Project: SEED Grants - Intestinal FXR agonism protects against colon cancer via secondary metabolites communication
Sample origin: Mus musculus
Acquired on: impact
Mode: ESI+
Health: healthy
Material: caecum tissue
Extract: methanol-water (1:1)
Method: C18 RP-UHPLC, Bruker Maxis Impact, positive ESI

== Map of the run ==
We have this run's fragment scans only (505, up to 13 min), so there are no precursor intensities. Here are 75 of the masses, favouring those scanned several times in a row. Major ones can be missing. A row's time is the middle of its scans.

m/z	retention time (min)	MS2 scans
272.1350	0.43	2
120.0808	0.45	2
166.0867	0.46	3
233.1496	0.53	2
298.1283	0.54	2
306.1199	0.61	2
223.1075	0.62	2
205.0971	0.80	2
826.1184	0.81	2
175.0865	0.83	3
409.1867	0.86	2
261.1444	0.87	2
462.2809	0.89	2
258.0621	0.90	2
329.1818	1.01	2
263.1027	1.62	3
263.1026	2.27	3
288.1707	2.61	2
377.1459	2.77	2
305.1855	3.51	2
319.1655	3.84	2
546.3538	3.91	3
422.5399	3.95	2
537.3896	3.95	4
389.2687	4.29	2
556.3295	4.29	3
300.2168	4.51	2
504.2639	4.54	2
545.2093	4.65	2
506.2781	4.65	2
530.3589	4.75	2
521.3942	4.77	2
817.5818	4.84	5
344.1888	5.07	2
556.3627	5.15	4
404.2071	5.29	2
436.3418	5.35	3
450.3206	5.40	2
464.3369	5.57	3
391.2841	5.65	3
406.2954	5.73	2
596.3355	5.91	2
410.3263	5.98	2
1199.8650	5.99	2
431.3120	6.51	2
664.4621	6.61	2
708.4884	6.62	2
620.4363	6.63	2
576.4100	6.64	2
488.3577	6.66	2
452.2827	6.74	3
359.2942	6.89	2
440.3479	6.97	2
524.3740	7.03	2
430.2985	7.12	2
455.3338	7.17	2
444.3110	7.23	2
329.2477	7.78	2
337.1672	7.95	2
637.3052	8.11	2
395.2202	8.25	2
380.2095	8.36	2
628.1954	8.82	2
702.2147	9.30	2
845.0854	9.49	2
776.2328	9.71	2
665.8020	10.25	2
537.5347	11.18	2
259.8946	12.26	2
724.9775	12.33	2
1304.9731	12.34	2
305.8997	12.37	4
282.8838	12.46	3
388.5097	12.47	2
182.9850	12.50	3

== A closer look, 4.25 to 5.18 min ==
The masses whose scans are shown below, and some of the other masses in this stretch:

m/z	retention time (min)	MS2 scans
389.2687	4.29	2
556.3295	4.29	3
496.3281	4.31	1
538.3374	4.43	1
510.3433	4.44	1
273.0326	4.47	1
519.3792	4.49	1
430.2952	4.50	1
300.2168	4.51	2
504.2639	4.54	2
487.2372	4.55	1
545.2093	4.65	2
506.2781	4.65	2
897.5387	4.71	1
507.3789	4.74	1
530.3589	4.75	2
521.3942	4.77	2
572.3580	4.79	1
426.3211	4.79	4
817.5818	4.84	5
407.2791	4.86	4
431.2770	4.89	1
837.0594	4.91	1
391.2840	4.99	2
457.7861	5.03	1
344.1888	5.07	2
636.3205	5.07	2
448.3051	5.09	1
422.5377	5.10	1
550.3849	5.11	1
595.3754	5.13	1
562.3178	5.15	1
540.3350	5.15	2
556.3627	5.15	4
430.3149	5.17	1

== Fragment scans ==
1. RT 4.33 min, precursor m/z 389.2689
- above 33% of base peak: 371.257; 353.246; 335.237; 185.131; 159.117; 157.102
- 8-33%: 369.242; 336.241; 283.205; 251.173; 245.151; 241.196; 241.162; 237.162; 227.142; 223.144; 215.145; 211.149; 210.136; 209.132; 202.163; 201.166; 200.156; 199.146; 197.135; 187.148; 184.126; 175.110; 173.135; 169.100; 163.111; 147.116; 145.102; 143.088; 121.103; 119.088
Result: Likely formula C24H36O4 ([M+H]+, ion C24H37O4+).

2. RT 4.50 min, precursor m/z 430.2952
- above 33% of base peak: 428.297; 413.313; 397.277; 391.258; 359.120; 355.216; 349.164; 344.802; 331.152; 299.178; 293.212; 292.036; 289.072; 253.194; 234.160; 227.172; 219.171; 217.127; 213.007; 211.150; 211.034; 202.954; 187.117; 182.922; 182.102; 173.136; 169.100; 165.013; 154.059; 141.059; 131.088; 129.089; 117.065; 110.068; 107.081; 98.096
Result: Tentative composition C26H40NO4+.

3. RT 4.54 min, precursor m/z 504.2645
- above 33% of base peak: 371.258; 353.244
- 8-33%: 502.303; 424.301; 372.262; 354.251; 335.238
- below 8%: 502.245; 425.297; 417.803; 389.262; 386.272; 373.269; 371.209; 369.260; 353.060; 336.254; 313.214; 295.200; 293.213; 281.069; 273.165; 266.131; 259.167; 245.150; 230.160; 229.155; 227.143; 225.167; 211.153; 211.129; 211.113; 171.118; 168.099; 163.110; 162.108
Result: The ion is C24H42NO8S+. This scan alone may not settle the call. Much of the strong signal is not assigned to this ion.

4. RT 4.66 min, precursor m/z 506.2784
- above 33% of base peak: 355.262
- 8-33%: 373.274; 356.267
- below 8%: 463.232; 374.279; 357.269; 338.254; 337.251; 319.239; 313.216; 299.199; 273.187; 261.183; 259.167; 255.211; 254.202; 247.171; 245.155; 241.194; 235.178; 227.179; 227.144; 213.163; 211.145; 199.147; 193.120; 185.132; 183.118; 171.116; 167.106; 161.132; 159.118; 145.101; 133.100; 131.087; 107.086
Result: The ion is C24H44NO8S+. This scan alone may not settle the call.

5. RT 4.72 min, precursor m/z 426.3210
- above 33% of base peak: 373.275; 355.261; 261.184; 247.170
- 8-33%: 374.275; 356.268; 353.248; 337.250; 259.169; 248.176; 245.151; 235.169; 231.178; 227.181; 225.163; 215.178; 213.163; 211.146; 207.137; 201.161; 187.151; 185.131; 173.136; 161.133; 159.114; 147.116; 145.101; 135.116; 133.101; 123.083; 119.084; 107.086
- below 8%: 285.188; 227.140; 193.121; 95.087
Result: The ion is C24H44NO5+.

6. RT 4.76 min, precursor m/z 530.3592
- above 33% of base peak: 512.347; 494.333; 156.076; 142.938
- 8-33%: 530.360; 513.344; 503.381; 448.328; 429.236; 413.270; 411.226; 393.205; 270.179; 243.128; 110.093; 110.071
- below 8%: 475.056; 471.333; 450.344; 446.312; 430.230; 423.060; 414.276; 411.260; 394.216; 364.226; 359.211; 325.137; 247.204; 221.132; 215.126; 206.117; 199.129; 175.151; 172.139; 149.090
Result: Tentatively His-CDCA, CC(CCC(=O)NC(Cc1cnc[nH]1)C(=O)O)C1CCC2C3C(O)CC4CC(O)CCC4(C)C3CCC12C or a related isomer (C30H47N3O5, [M+H]+). Estimated probability 0.59. Class: Steroids and steroid derivatives.
Peak assignments:
  530.360 C30H48N3O5+ (precursor)
  512.347 C30H46N3O4+ loss of H2O
  448.328 C26H44N2O4+•
  413.270 C26H37O4+
  221.132 C17H17+
  206.117 C12H16NO2+
  156.076 C6H10N3O2+
  110.071 C5H8N3+

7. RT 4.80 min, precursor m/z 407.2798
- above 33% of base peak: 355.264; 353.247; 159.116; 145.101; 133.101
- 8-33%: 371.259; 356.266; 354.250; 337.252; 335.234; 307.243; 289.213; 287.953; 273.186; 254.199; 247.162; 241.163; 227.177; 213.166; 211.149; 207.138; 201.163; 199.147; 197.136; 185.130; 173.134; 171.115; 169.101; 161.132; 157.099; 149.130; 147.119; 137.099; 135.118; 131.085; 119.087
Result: The ion is C24H39O5+. This scan alone may not settle the call.

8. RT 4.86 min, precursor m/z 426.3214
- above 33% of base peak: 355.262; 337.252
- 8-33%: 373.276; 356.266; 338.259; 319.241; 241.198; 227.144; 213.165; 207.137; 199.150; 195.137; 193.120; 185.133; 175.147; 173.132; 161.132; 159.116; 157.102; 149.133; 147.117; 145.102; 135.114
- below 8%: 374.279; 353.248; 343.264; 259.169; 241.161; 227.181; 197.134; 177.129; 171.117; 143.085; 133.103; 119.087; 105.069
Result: Likely Muricholic acid, CC(CCC(=O)O)C1CCC2C3C(O)C(O)C4CC(O)CCC4(C)C3CCC12C (C24H40O5, [M+NH4]+). Estimated probability 0.71. Class: Steroids and steroid derivatives.
Peak assignments:
  355.262 C24H35O2+
  343.264 C23H35O2+
  338.259 C24H34O+•
  337.252 C24H33O+
  227.144 C16H19O+
  185.133 C14H17+
  175.147 C13H19+
  173.132 C13H17+
  171.117 C13H15+
  161.132 C12H17+
  157.102 C12H13+
  149.133 C11H17+
  147.117 C11H15+
  143.085 C11H11+
  105.069 C8H9+
Candidates for C24H40O5 [M+NH4]+, with the chance of each:
  Muricholic acid, CC(CCC(=O)O)C1CCC2C3C(O)C(O)C4CC(O)CCC4(C)C3CCC12C 0.71
  CC(CCC(=O)O)C1CCC2C3C(O)CC4CC(O)CCC4(C)C3C(O)CC12C 0.05
  something else 0.24

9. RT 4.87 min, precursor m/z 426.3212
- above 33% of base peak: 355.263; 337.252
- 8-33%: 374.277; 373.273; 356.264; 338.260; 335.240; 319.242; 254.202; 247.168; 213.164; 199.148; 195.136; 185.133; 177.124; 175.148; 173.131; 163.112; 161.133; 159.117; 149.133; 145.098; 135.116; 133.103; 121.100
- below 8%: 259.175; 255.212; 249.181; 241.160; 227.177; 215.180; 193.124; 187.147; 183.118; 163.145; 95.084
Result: Likely Muricholic acid, CC(CCC(=O)O)C1CCC2C3C(O)C(O)C4CC(O)CCC4(C)C3CCC12C (C24H40O5, [M+NH4]+). Estimated probability 0.70. Class: Steroids and steroid derivatives.
Peak assignments:
  373.273 C24H37O3+ loss of 2 H2O + NH3
  355.263 C24H35O2+
  337.252 C24H33O+
  215.180 C16H23+
  213.164 C16H21+
  199.148 C15H19+
  185.133 C14H17+
  175.148 C13H19+
  163.112 C11H15O+
  161.133 C12H17+
  159.117 C12H15+
  149.133 C11H17+
  135.116 C10H15+
  121.100 C9H13+
Candidates for C24H40O5 [M+NH4]+, with the chance of each:
  Muricholic acid, CC(CCC(=O)O)C1CCC2C3C(O)C(O)C4CC(O)CCC4(C)C3CCC12C 0.70
  CC(CCC(=O)O)C1CCC2C3C(O)CC4CC(O)CCC4(C)C3C(O)CC12C 0.05
  something else 0.25

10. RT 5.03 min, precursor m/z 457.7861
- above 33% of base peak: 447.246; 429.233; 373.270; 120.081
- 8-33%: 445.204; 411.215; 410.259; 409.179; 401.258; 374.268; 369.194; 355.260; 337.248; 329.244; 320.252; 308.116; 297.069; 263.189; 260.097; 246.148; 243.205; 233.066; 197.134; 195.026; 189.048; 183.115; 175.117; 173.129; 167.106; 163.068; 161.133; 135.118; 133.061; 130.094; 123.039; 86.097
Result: Small ions: 173.129 C8H17N2O2+.

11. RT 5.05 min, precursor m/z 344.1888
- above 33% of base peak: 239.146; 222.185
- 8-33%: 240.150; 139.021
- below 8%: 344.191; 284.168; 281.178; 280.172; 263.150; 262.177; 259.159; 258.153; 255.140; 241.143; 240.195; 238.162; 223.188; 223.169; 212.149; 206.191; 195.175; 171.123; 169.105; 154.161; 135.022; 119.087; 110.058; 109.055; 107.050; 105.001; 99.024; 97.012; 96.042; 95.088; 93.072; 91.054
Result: Tentative composition C17H30NO4S+. Estimated probability 0.57.
Peak assignments:
  344.191 C17H30NO4S+ (precursor)
  240.195 C14H26NO2+
  239.146 C14H23OS+
  223.169 C14H23O2+
  222.185 C14H24NO+
  139.021 C7H7OS+

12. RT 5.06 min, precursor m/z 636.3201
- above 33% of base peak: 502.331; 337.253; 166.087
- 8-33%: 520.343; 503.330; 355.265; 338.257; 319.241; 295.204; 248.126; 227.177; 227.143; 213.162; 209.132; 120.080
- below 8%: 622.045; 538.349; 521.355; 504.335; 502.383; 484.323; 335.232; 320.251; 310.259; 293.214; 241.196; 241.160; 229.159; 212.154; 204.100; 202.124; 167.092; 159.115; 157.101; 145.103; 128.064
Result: Likely formula C33H49NO9S ([M+H]+, ion C33H50NO9S+). Estimated probability 0.96. Class: Steroids and steroid derivatives.
Peak assignments:
  520.343 C30H50NO4S+
  337.253 C24H33O+
  319.241 C24H31+
  227.143 C16H19O+
  209.132 C16H17+
  166.087 C9H12NO2+
  120.080 C8H10N+
Candidates for C33H49NO9S [M+H]+, with the chance of each:
  CC(CCC(=O)NC(Cc1ccccc1)C(=O)O)C1CCC2C3C(O)CC4CC(OS(=O)(=O)O)CCC4(C)C3CC(O)C12C (in silico) 0.16
  CC(CCC(=O)NC(Cc1ccccc1)C(=O)O)C1CCC2C3C(O)CC4CC(O)CCC4(C)C3CC(OS(=O)(=O)O)C12C (in silico) 0.06
  something else 0.78

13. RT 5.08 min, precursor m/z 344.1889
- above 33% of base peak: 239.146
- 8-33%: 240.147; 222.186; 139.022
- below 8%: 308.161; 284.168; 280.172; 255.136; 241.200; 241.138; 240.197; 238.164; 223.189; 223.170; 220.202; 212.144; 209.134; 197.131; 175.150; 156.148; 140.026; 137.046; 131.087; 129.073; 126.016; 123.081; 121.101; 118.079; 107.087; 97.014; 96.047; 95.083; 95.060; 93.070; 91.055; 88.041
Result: Tentative composition C17H30NO4S+. Estimated probability 0.57.
Peak assignments:
  239.146 C14H23OS+
  223.170 C14H23O2+
  222.186 C14H24NO+
  139.022 C7H7OS+
  129.073 C7H13S+

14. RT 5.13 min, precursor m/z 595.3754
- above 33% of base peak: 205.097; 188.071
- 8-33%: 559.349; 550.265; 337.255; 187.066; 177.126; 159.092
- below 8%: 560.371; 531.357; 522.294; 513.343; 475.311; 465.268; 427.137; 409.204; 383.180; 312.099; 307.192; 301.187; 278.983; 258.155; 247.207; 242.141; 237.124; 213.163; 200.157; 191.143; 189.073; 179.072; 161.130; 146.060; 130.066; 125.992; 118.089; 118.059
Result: Tentative composition C35H51N2O6+. Estimated probability 0.80. Class: Steroids and steroid derivatives.
Peak assignments:
  531.357 C34H47N2O3+ loss of CH2O2 + H2O
  475.311 C34H39N2+
  237.124 C12H17N2O3+
  205.097 C11H13N2O2+
  191.143 C13H19O+
  188.071 C11H10NO2+
  159.092 C10H11N2+
  146.060 C9H8NO+

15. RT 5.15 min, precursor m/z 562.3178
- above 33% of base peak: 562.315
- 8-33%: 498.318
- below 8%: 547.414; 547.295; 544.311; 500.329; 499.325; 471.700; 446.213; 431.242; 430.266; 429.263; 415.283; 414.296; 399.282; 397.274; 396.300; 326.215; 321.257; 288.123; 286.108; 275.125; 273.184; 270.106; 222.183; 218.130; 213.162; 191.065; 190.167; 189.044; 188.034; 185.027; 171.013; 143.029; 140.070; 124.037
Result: Tentative composition C29H49NNaO6S+. Estimated probability 0.80. Class: Steroids and steroid derivatives.
Peak assignments:
  562.315 C29H49NNaO6S+ (precursor)
  547.295 C28H46NNaO6S+•
  499.325 C28H46NNaO5+•
  498.318 C28H45NNaO5+ loss of CH4OS
  431.242 C23H36NaO6+
  414.296 C24H41NNaO3+
  396.300 C25H41NaO2+•
  326.215 C18H32NO2S+
  321.257 C19H38NaS+
  275.125 C14H20NaO4+
  273.184 C18H25O2+
  222.183 C12H25NNaO+
  188.034 C10H6NO3+
  185.027 C8H9O3S+
  140.070 C7H10NO2+
  124.037 C4H7NNaO2+

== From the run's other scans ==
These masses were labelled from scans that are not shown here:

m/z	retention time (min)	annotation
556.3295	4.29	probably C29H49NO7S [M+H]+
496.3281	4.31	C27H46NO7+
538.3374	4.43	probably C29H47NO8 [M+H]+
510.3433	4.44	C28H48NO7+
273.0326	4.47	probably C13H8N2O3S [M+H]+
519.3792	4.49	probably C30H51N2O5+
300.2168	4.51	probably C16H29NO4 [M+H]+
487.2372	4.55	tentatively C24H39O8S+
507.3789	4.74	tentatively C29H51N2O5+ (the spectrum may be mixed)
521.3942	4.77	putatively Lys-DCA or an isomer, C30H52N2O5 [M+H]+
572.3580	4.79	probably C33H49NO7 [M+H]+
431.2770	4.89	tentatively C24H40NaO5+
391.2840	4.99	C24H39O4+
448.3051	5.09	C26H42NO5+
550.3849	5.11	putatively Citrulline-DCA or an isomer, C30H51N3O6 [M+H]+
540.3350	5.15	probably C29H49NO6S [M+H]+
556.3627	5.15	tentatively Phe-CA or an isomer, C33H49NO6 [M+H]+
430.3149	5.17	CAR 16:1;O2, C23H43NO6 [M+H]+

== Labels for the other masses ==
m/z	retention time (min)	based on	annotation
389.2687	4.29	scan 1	probably C24H36O4 [M+H]+
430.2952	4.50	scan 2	tentatively C26H40NO4+
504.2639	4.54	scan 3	probably C24H42NO8S+ (the spectrum may be mixed)
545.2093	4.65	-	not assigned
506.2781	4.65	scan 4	probably C24H44NO8S+
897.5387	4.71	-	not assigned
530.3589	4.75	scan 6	tentatively His-CDCA or an isomer, C30H47N3O5 [M+H]+
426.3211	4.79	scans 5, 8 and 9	likely Muricholic acid, C24H40O5 [M+NH4]+
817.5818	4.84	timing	probably [2M+H]+ of the molecule that gives 426.3211 (likely Muricholic acid)
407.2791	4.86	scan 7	probably C24H39O5+
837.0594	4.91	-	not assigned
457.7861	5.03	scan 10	not assigned
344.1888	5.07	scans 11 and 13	tentatively C17H30NO4S+
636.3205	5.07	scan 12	probably C33H49NO9S [M+H]+
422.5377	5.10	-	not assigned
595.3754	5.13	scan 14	tentatively C35H51N2O6+
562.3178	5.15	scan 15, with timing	probably [M+Na]+ of the molecule that gives 540.3350 (C29H49NO6S)

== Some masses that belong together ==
- At 4.79 min, 2 masses probably come from one molecule, likely Muricholic acid (C24H40O5): 426.3211 [M+NH4]+ and 817.5818 [2M+H]+.
- At 5.15 min, 2 masses probably come from one molecule, C29H49NO6S: 540.3350 [M+H]+ and 562.3178 [M+Na]+.